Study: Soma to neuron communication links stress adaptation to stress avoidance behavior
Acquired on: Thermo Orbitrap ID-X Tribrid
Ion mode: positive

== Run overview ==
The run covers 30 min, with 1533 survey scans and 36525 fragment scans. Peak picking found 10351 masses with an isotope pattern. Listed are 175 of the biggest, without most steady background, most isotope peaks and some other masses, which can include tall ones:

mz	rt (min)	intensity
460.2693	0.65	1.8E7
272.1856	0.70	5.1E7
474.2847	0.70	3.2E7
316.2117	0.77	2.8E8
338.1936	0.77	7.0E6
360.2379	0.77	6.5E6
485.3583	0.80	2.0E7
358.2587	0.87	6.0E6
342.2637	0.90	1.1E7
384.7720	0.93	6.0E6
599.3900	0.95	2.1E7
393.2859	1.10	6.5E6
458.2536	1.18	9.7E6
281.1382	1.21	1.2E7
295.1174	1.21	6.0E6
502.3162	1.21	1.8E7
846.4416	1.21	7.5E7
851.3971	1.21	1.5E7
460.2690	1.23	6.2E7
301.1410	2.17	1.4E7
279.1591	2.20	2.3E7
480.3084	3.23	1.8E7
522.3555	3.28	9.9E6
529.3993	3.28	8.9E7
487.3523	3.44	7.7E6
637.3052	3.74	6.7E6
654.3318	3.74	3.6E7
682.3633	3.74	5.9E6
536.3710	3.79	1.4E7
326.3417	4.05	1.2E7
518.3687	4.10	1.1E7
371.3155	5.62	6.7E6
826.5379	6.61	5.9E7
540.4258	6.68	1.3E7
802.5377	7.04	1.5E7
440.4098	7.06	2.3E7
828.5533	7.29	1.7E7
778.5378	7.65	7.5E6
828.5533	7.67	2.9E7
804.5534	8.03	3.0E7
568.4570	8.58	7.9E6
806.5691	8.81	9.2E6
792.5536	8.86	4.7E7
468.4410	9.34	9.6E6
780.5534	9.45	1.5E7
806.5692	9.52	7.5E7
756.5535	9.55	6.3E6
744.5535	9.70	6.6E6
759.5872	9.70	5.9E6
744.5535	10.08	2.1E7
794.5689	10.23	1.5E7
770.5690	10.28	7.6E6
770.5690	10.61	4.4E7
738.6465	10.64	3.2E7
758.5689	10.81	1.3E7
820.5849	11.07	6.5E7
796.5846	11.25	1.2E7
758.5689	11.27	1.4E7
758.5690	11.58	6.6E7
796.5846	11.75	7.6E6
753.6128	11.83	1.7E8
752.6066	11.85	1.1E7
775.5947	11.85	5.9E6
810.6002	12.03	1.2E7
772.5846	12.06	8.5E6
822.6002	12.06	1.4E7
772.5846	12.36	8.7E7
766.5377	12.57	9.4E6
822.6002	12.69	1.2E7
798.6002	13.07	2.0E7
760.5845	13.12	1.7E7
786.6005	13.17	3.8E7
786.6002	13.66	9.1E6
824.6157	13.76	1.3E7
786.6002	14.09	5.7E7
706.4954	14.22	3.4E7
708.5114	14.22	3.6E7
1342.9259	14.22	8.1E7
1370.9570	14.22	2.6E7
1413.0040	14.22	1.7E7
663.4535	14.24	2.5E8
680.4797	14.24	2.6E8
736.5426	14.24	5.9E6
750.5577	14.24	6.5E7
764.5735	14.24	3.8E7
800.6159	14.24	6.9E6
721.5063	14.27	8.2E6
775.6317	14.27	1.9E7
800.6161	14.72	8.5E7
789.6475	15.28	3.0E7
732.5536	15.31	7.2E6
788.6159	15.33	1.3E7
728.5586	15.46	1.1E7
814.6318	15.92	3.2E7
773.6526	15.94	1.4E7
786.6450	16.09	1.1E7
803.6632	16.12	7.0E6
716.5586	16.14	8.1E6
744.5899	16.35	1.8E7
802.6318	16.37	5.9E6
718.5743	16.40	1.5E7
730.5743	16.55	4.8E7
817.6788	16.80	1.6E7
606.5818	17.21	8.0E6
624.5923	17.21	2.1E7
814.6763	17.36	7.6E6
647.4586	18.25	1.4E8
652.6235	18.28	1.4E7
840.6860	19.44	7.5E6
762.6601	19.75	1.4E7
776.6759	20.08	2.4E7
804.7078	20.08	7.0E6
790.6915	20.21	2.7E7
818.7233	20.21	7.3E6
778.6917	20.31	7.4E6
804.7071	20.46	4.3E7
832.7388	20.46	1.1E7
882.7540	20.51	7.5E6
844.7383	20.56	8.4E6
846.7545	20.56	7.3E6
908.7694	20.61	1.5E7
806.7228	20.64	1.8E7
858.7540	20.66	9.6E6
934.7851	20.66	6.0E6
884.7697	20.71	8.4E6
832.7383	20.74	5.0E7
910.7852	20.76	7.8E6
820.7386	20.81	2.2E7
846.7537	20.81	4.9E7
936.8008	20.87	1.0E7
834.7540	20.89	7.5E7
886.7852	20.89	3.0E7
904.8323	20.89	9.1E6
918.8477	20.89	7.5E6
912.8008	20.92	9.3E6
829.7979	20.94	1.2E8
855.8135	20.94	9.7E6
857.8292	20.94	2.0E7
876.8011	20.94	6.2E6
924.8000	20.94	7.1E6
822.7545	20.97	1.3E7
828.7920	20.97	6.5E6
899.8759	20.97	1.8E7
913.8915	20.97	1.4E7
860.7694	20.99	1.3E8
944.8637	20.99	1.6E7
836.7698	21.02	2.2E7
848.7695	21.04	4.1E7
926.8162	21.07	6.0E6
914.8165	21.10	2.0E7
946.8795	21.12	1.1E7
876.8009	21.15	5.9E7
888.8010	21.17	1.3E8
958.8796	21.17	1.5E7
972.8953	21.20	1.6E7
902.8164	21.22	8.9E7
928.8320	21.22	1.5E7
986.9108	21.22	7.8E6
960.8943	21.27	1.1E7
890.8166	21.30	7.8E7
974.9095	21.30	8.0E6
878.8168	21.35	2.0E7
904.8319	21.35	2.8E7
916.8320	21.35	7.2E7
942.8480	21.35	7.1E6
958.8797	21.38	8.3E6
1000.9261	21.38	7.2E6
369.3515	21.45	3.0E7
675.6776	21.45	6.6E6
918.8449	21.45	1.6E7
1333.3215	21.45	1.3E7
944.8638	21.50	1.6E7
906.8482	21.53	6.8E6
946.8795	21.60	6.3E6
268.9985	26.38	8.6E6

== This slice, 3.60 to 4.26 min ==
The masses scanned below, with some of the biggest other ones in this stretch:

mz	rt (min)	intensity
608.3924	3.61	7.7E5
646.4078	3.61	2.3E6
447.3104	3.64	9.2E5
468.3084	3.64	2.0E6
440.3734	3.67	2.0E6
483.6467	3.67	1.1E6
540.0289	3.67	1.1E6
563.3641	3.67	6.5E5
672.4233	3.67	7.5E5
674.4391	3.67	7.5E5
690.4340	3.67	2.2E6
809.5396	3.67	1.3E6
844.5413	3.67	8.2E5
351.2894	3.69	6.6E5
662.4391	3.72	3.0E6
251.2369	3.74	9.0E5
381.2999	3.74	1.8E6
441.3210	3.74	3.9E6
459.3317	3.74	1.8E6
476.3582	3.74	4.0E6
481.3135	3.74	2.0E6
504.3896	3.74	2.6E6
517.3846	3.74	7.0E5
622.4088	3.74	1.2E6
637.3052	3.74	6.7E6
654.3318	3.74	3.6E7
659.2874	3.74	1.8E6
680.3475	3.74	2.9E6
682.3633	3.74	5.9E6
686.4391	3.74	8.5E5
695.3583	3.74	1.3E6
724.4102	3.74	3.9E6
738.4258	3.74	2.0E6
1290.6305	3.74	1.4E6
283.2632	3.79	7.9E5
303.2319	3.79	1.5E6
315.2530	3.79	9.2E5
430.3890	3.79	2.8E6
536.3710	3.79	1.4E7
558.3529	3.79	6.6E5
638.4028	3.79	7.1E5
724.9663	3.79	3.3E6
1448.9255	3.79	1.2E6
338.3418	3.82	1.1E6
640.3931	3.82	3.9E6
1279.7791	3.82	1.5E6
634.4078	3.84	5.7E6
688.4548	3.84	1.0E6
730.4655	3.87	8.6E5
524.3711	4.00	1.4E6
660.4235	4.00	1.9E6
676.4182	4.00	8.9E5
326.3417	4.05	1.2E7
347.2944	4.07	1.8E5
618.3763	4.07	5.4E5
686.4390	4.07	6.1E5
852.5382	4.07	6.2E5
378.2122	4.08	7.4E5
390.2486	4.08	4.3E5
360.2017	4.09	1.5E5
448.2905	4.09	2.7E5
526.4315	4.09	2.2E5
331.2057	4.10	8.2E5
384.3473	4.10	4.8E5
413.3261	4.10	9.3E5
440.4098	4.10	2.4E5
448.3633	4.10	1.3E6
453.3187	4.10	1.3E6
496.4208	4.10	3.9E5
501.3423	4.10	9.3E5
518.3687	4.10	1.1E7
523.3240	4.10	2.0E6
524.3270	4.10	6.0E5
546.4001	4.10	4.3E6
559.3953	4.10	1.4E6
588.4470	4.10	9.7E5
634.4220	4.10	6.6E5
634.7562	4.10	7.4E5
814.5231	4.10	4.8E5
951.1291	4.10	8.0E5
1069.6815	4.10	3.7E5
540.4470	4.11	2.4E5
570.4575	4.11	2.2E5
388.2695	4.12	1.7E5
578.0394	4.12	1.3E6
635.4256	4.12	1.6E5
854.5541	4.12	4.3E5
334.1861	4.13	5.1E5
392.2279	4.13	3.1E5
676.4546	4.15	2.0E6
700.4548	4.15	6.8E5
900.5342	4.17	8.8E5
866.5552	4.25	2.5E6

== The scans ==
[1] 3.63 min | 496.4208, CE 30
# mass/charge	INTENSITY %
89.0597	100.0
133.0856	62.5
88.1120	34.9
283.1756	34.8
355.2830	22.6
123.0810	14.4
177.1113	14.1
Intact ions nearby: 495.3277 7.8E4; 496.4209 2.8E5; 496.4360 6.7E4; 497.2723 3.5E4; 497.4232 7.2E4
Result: The ion is C26H58NO7+.
Peaks: 123.0810 = C8H11O+; 283.1756 = C12H27O7+

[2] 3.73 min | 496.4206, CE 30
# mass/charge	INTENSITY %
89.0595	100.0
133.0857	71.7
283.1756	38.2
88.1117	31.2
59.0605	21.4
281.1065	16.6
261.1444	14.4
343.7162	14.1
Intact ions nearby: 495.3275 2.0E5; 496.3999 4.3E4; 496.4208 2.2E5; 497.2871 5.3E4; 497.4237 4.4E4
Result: Ion formula probably C26H58NO7+.
Peaks: 283.1756 = C12H27O7+

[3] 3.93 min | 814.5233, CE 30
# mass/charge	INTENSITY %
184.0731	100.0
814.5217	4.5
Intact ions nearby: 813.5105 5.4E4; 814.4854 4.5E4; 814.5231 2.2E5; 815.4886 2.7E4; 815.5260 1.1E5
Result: Ion formula probably C43H77NO11P+.
Peaks: 184.0731 = C5H15NO4P+; 814.5217 = precursor

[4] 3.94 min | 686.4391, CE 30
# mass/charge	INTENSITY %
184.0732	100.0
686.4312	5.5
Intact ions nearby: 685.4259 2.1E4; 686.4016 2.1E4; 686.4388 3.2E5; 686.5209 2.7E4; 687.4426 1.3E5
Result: Ion formula probably C36H65NO9P+.
Peaks: 184.0732 = C5H15NO4P+; 686.4312 = precursor

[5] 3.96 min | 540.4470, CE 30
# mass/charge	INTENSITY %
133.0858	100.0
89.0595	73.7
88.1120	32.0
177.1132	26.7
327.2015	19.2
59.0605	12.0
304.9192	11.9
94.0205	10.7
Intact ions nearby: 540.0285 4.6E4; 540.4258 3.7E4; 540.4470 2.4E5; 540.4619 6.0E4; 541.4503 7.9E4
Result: The ion is C28H62NO8+.
Peaks: 327.2015 = C14H31O8+

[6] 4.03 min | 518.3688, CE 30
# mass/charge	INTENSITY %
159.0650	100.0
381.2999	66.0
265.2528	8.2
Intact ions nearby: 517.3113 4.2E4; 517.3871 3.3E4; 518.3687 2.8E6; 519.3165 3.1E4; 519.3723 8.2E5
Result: The ion is C27H52NO8+.
Peaks: 159.0650 = C7H11O4+; 265.2528 = C18H33O+; 381.2999 = C23H41O4+ (C4H11NO4 lost)

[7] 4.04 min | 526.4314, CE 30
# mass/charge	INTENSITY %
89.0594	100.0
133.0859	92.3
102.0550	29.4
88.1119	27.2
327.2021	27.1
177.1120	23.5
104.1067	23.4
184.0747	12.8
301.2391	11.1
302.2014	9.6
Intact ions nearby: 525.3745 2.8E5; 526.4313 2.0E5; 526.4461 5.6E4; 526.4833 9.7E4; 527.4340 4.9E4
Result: The ion is C27H60NO8+. Likely class: Organooxygen compounds.

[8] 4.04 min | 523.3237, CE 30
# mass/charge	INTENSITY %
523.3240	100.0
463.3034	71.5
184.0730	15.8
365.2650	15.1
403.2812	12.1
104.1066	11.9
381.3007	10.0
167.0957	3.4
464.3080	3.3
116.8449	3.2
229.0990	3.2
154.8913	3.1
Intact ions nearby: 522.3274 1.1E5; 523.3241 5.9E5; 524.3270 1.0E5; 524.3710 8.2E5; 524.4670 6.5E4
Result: [M+Na]+ of C27H48O8; a weak lead is 2,3-diacetyloxypropyl 12-acetyloxyoctadecanoate, CCCCCCC(CCCCCCCCCCC(=O)OCC(COC(C)=O)OC(C)=O)OC(C)=O or something close to it.
Peaks: 365.2650 = C20H38NaO4+ (C7H10O4 lost); 403.2812 = C23H40NaO4+ (C4H8O4 lost); 463.3034 = C25H44NaO6+ (C2H4O2 lost); 523.3240 = precursor
Candidates for C27H48O8 [M+Na]+, with the chance of each: 2,3-diacetyloxypropyl 12-acetyloxyoctadecanoate, CCCCCCC(CCCCCCCCCCC(=O)OCC(COC(C)=O)OC(C)=O)OC(C)=O 0.23; 2,3-diacetyloxypropyl 3-acetyloxyoctadecanoate, CCCCCCCCCCCCCCCC(CC(=O)OCC(COC(C)=O)OC(C)=O)OC(C)=O 0.09; 2,3-diacetyloxypropyl 10-acetyloxyoctadecanoate, CCCCCCCCC(CCCCCCCCC(=O)OCC(COC(C)=O)OC(C)=O)OC(C)=O 0.05; 2,3-diacetyloxypropyl 9-acetyloxyoctadecanoate, CCCCCCCCCC(CCCCCCCC(=O)OCC(COC(C)=O)OC(C)=O)OC(C)=O 0.05; CCCCCCCC(CCCCCCCCCC(=O)OCC(COC(C)=O)OC(C)=O)OC(C)=O 0.05; something else 0.53

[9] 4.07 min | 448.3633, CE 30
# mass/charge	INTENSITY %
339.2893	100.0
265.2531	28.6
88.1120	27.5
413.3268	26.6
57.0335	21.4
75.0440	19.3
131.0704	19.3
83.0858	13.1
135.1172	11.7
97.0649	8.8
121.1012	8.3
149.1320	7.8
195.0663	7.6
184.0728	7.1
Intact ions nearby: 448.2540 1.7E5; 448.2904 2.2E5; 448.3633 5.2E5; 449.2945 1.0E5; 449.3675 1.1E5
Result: The ion is C24H50NO6+.
Peaks: 57.0335 = C3H5O+; 75.0440 = C3H7O2+; 83.0858 = C6H11+; 97.0649 = C6H9O+; 121.1012 = C9H13+; 131.0704 = C6H11O3+; 135.1172 = C10H15+; 149.1320 = C11H17+; 339.2893 = C21H39O3+

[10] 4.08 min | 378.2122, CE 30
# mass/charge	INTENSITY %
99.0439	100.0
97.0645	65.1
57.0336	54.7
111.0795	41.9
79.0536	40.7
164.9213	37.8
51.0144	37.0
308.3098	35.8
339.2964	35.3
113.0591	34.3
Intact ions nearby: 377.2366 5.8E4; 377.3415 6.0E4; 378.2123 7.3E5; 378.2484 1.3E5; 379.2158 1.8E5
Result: Likely formula C17H28O8 ([M+NH4]+, ion C17H32NO8+). This scan alone may not settle the call.
Peaks: 57.0336 = C3H5O+; 79.0536 = C6H7+; 97.0645 = C6H9O+; 99.0439 = C5H7O2+; 111.0795 = C7H11O+; 113.0591 = C6H9O2+
Candidates for C17H28O8 [M+NH4]+, with the chance of each: C(OCC(COCC1CO1)(COCC1CO1)COCC1CO1)C1CO1 0.34; CCC(=O)OCC(COC(=O)CC)(COC(=O)CC)COC(=O)CC 0.05; something else 0.61

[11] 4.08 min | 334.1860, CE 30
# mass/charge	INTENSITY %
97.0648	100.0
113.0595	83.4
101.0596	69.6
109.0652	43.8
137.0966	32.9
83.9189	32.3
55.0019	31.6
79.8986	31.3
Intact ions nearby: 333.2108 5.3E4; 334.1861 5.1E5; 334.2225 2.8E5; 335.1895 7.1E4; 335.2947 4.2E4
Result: Ion formula probably C15H28NO7+.
Peaks: 97.0648 = C6H9O+; 101.0596 = C5H9O2+; 109.0652 = C7H9O+; 113.0595 = C6H9O2+; 137.0966 = C9H13O+ (C6H15NO6 lost)

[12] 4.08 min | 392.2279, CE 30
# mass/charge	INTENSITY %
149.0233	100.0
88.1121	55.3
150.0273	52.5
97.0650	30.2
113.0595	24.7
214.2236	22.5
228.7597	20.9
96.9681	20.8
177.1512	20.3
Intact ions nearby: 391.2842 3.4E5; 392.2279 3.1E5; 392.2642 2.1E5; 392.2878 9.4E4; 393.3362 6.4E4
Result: Ion formula probably C18H34NO8+. This scan alone may not settle the call. The spectrum may be mixed.
Peaks: 88.1121 = C5H14N+; 97.0650 = C6H9O+; 113.0595 = C6H9O2+; 149.0233 = C8H5O3+; 177.1512 = C12H19N+•

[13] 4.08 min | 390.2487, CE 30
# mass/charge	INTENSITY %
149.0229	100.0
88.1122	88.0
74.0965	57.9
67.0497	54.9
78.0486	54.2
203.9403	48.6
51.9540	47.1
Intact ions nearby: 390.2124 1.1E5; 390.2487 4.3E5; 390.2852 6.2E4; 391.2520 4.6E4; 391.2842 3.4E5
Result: Ion formula probably C19H36NO7+. This scan alone may not settle the call.
Peaks: 74.0965 = C4H12N+; 88.1122 = C5H14N+; 149.0229 = C8H5O3+

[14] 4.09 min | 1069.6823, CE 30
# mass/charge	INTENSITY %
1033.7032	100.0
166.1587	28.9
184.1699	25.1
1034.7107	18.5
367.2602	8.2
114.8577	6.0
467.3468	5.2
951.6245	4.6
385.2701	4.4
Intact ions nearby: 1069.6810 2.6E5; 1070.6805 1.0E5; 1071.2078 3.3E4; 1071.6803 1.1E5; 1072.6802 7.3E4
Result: Precursor loses HCl to 1033.7032. By mass alone: 166.1587 C11H20N+. No confident formula. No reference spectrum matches.

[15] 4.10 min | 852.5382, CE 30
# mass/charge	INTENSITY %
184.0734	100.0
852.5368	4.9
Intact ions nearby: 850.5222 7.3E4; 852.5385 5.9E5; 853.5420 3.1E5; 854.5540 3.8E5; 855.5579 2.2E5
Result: Ion formula probably C46H79NO11P+. Likely class: Glycerophospholipids.
Peaks: 184.0734 = C5H15NO4P+; 852.5368 = precursor

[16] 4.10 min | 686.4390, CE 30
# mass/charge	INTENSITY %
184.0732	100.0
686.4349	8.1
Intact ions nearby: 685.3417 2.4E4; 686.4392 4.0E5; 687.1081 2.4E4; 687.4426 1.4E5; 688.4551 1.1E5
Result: Tentatively the lipid PS 30:2 (C36H66NO10P, [M+H-H2O]+).
Peaks: 184.0732 = C5H15NO4P+; 686.4349 = precursor

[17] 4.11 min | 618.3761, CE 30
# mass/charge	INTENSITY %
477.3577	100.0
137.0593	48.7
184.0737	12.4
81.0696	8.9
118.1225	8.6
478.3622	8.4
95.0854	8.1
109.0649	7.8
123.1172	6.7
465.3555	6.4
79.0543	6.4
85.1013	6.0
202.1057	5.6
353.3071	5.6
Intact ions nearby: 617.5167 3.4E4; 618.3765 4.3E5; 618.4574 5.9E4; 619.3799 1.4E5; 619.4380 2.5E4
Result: The ion is C31H57NO9P+. Likely class: Glycerophospholipids.
Peaks: 79.0543 = C6H7+; 81.0696 = C6H9+; 85.1013 = C6H13+; 95.0854 = C7H11+; 109.0649 = C7H9O+; 118.1225 = C6H16NO+; 123.1172 = C9H15+; 137.0593 = C8H9O2+; 184.0737 = C5H15NO4P+; 465.3555 = C28H49O5+ (C3H8NO4P lost); 477.3577 = C29H49O5+ (C2H8NO4P lost)

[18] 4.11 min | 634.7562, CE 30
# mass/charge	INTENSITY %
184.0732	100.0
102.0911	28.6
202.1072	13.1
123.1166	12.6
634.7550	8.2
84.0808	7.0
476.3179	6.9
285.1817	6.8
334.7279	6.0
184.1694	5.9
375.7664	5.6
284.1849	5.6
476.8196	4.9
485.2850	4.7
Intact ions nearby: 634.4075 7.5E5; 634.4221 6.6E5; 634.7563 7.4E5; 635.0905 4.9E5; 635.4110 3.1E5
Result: By mass alone: 123.1166 C9H15+, 102.0911 C5H12NO+, 84.0808 C5H10N+. No confident formula. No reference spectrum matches. The spectrum may be mixed.

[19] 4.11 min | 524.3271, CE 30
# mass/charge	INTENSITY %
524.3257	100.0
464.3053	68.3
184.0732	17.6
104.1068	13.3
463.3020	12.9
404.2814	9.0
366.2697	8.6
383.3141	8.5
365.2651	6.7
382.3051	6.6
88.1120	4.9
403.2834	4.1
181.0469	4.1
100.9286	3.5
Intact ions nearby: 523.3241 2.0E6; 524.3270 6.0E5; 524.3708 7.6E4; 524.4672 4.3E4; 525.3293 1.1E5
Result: The ion is C27H48NaO8+. The selected precursor is its M+1 isotope peak.

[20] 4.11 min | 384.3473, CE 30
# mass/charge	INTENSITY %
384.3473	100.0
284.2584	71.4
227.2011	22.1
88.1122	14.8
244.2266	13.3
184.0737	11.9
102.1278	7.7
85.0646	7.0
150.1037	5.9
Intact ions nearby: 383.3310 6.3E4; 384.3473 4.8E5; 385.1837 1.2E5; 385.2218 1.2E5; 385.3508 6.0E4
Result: Likely formula C23H45NO3 ([M+H]+, ion C23H46NO3+).
Peaks: 85.0646 = C5H9O+; 88.1122 = C5H14N+; 102.1278 = C6H16N+; 227.2011 = C14H27O2+ (C9H19NO lost); 244.2266 = C14H30NO2+ (C9H16O lost); 284.2584 = C17H34NO2+ (C6H12O lost); 384.3473 = precursor

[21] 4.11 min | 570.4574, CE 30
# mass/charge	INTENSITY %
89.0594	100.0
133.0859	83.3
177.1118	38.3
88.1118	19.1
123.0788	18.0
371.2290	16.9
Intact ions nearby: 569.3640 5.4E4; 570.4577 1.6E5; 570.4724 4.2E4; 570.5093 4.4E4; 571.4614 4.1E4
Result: Likely formula C29H60O9 ([M+NH4]+, ion C29H64NO9+). Likely class: Organooxygen compounds.
Peaks: 89.0594 = C4H9O2+; 133.0859 = C6H13O3+; 177.1118 = C8H17O4+
Candidates for C29H60O9 [M+NH4]+, with the chance of each: CCCCCCCCCCCC(C)OCCOCCOCCOCCOCCOCCOCCOCCO 0.26; CCCCCCCCCCCCCOCCOCCOCCOCCOCCOCCOCCOCCO 0.14; CCCCCCCCCCC(CC)OCCOCCOCCOCCOCCOCCOCCOCCO (in silico) 0.04; CCCCCCC(CCCCCC)OCCOCCOCCOCCOCCOCCOCCOCCO (in silico) 0.03; something else 0.53

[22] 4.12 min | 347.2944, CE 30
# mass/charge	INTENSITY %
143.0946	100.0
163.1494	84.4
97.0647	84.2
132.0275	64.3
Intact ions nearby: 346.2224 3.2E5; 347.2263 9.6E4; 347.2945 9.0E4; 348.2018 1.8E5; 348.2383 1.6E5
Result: The ion is C23H39O2+. This scan alone may not settle the call. The spectrum may be mixed.

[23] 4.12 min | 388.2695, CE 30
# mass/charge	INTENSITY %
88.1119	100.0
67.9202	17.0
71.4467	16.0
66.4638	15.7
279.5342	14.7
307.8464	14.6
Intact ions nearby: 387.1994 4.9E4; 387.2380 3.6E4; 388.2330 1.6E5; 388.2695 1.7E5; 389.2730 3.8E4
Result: Ion formula probably C20H38NO6+. This ion alone may not settle the call. The spectrum may be mixed.
Peaks: 88.1119 = C5H14N+

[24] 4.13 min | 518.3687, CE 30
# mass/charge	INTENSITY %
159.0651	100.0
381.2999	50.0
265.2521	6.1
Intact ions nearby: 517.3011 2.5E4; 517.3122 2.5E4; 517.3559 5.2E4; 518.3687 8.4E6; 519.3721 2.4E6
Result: Comes out with scan 8, and the two masses fit one molecule, C27H48O8, as [M+Na]+ there and [M+NH4]+ here. That would make the ion C27H52NO8+.
Peaks: 159.0651 = C7H11O4+; 265.2521 = C18H33O+; 381.2999 = C23H41O4+ (C4H11NO4 lost)

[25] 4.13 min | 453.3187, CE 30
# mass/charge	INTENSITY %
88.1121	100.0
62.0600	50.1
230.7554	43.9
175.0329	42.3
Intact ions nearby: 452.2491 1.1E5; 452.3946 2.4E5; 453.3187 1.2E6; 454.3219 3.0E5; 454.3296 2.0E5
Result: Comes out with scan 9, and the two masses fit one molecule, C24H46O6, as [M+NH4]+ there and [M+Na]+ here. So this ion is probably C24H46NaO6+.

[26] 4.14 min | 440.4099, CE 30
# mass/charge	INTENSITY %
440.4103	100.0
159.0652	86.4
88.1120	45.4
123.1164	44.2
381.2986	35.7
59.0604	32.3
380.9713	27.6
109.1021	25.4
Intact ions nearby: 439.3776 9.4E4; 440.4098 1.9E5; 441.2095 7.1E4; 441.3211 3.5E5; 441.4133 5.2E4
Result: Ion formula probably C27H54NO3+. This ion alone may not settle the call. The spectrum may be mixed.

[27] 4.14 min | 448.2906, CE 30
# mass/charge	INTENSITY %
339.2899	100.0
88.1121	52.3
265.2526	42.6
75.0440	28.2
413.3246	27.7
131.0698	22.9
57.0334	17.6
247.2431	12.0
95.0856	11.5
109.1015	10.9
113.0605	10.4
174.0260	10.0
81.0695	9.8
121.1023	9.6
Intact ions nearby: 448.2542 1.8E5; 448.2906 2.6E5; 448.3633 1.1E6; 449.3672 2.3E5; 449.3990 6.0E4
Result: By mass alone: 131.0698 C6H11O3+, 95.0856 C7H11+, 88.1121 C5H14N+, 81.0695 C6H9+, 75.0440 C3H7O2+, 57.0334 C3H5O+. No confident formula. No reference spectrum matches. The spectrum may be mixed.

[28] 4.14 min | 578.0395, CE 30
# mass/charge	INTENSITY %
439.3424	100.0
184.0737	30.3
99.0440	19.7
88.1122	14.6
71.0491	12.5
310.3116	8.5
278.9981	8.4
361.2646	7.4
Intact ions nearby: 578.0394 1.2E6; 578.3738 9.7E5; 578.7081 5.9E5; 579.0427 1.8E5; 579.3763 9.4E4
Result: By mass alone: 99.0440 C5H7O2+, 88.1122 C5H14N+, 71.0491 C4H7O+. No confident formula. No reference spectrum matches. The spectrum may be mixed.

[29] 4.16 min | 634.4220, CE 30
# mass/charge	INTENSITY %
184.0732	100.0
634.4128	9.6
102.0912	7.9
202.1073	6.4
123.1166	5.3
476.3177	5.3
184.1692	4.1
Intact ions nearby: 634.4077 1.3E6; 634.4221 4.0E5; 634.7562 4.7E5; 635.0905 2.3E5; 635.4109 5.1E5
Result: By mass alone: 123.1166 C9H15+, 102.0912 C5H12NO+. No confident formula. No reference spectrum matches. The spectrum may be mixed.

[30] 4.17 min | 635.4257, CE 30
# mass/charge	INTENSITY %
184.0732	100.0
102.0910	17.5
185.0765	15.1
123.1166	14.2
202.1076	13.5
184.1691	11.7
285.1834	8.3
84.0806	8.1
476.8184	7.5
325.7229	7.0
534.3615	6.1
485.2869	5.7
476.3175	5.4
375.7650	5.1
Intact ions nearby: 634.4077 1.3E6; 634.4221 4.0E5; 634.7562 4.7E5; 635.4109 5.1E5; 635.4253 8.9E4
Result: By mass alone: 123.1166 C9H15+, 102.0910 C5H12NO+, 84.0806 C5H10N+. No confident formula. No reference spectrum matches. The spectrum may be mixed.

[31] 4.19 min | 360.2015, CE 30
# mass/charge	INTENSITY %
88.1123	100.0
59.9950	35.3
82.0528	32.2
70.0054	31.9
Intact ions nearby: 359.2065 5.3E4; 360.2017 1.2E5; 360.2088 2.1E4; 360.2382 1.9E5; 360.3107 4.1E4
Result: The ion is C17H30NO7+. This ion alone may not settle the call.
Peaks: 88.1123 = C5H14N+

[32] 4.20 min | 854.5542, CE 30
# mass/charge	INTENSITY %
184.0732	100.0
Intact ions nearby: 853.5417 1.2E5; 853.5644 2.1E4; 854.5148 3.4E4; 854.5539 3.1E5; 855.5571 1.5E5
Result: Ion formula probably C46H81NO11P+.
Peaks: 184.0732 = C5H15NO4P+

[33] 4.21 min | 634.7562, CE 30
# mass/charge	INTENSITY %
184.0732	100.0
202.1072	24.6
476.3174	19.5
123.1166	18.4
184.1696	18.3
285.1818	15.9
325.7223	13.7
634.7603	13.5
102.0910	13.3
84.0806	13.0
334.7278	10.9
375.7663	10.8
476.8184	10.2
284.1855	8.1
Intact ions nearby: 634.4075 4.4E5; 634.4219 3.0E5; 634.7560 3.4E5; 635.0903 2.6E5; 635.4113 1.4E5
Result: By mass alone: 123.1166 C9H15+, 102.0910 C5H12NO+, 84.0806 C5H10N+. No confident formula. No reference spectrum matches. The spectrum may be mixed.

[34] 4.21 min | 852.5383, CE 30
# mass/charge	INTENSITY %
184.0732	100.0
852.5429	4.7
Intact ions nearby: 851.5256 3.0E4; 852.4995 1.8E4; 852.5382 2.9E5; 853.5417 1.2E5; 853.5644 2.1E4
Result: Ion formula probably C46H79NO11P+. Likely class: Glycerophospholipids.
Peaks: 184.0732 = C5H15NO4P+; 852.5429 = precursor

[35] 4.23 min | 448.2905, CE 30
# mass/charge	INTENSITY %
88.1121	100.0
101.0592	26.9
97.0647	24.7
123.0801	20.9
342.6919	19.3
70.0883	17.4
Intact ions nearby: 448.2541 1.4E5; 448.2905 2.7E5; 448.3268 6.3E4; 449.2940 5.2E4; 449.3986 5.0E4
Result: Formula candidates: C22H42NO8+, score 0.84. If C22H42NO8+: assigned product ions: 123.0801 C8H11O+, 101.0592 C5H9O2+, 97.0647 C6H9O+. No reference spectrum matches.

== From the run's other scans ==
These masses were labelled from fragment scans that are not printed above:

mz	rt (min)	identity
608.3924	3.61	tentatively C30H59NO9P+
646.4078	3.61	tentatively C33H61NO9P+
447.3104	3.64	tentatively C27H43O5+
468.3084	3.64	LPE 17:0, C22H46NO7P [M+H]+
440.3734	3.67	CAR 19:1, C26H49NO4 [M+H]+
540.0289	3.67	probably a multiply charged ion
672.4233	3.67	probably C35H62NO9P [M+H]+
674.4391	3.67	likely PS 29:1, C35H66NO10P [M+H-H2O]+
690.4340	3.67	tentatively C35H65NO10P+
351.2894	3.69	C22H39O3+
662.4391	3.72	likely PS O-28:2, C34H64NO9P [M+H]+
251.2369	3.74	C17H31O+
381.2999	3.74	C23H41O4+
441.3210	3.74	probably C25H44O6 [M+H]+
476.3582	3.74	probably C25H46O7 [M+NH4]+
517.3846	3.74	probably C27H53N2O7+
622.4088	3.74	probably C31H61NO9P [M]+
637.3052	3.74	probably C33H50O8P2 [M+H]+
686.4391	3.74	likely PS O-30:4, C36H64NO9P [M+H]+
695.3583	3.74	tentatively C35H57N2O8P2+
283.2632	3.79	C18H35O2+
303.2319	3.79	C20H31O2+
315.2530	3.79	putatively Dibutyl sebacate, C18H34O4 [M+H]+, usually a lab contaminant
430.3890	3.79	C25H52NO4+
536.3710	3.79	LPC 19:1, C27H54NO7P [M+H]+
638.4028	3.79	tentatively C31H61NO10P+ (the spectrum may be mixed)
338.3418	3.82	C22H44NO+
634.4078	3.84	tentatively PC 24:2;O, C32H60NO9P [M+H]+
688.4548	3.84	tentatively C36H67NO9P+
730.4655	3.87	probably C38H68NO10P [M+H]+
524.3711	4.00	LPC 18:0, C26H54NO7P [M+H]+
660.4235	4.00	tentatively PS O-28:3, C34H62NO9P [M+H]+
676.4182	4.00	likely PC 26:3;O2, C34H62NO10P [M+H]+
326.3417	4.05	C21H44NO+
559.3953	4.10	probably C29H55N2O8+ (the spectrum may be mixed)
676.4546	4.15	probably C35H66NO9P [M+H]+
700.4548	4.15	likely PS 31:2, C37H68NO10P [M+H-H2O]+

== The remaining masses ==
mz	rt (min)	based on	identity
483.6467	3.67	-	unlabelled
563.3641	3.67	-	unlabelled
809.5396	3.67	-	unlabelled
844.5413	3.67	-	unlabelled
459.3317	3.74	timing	probably [M+H]+ of the molecule that gives 476.3582 (C25H46O7)
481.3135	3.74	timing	probably [M+Na]+ of the molecule that gives 476.3582 (C25H46O7)
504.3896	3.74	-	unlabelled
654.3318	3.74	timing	probably [M+NH4]+ of the molecule that gives 637.3052 (C33H50O8P2)
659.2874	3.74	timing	probably [M+Na]+ of the molecule that gives 637.3052 (C33H50O8P2)
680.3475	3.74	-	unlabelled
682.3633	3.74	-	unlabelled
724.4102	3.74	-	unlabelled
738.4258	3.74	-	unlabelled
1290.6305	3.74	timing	probably [2M+NH4]+ of the molecule that gives 637.3052 (C33H50O8P2)
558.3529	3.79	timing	probably [M+Na]+ of the molecule that gives 536.3710 (LPC 19:1)
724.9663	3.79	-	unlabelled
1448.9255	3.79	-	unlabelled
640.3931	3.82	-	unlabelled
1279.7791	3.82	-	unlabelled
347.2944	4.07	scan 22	probably C23H39O2+ (the spectrum may be mixed)
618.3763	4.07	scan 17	C31H57NO9P+
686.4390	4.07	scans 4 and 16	tentatively PS 30:2, C36H66NO10P [M+H-H2O]+
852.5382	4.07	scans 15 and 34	tentatively C46H79NO11P+
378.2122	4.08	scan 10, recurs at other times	probably C17H28O8 [M+NH4]+ (perhaps background, or a peak's tail)
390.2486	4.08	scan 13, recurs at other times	tentatively C19H36NO7+ (perhaps background, or a peak's tail)
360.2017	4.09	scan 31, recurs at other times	probably C17H30NO7+ (perhaps background, or a peak's tail)
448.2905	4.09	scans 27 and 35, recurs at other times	unlabelled (perhaps background, or a peak's tail)
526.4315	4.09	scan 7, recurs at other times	C27H60NO8+ (perhaps background, or a peak's tail)
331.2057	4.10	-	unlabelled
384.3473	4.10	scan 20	probably C23H45NO3 [M+H]+
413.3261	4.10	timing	probably [M+H-H2O]+ of the molecule that gives 448.3633 (C24H46O6)
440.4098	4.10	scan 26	tentatively C27H54NO3+ (the spectrum may be mixed)
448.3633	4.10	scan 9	C24H50NO6+, which with 453.3187 and 413.3261 fits [M+NH4]+ of C24H46O6
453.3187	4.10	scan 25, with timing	probably [M+Na]+ of the molecule that gives 448.3633 (C24H46O6)
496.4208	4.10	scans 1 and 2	C26H58NO7+
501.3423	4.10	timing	probably [M+H]+ of the molecule that gives 523.3240 (C27H48O8)
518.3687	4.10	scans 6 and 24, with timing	probably [M+NH4]+ of the molecule that gives 523.3240 (C27H48O8)
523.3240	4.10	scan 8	tentatively 2,3-diacetyloxypropyl 12-acetyloxyoctadecanoate or an isomer, C27H48O8 [M+Na]+
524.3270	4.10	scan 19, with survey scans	probably an isotope peak of 523.3240
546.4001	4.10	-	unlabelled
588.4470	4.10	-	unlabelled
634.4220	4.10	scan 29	unlabelled
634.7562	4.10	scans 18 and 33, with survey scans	probably an isotope peak of 634.4220
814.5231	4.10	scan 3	tentatively C43H77NO11P+
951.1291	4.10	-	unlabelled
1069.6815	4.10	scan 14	unlabelled
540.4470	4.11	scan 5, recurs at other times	C28H62NO8+ (perhaps background, or a peak's tail)
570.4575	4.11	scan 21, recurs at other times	probably C29H60O9 [M+NH4]+ (perhaps background, or a peak's tail)
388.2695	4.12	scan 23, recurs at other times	tentatively C20H38NO6+ (the spectrum may be mixed) (perhaps background, or a peak's tail)
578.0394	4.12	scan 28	unlabelled
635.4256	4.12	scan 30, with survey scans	probably an isotope peak of 634.4220
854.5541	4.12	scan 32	tentatively C46H81NO11P+
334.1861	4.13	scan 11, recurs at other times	tentatively C15H28NO7+ (perhaps background, or a peak's tail)
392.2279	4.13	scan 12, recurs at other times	tentatively C18H34NO8+ (the spectrum may be mixed) (perhaps background, or a peak's tail)
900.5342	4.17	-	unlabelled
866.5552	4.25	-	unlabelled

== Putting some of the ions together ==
- At 3.74 min, 4 masses probably come from one molecule, C33H50O8P2: 637.3052 [M+H]+, 659.2874 [M+Na]+, 654.3318 [M+NH4]+ and 1290.6305 [2M+NH4]+.
- At 3.74 min, 3 masses probably come from one molecule, C25H46O7: 476.3582 [M+NH4]+, 459.3317 [M+H]+ and 481.3135 [M+Na]+.
- At 3.79 min, 2 masses probably come from one molecule, LPC 19:1 (C27H54NO7P): 536.3710 [M+H]+ and 558.3529 [M+Na]+.
- At 4.10 min, 3 masses probably come from one molecule, tentatively 2,3-diacetyloxypropyl 12-acetyloxyoctadecanoate or an isomer (C27H48O8): 523.3240 [M+Na]+, 501.3423 [M+H]+ and 518.3687 [M+NH4]+.
- At 4.10 min, 3 masses probably come from one molecule, C24H46O6: 448.3633 [M+NH4]+, 453.3187 [M+Na]+ and 413.3261 [M+H-H2O]+.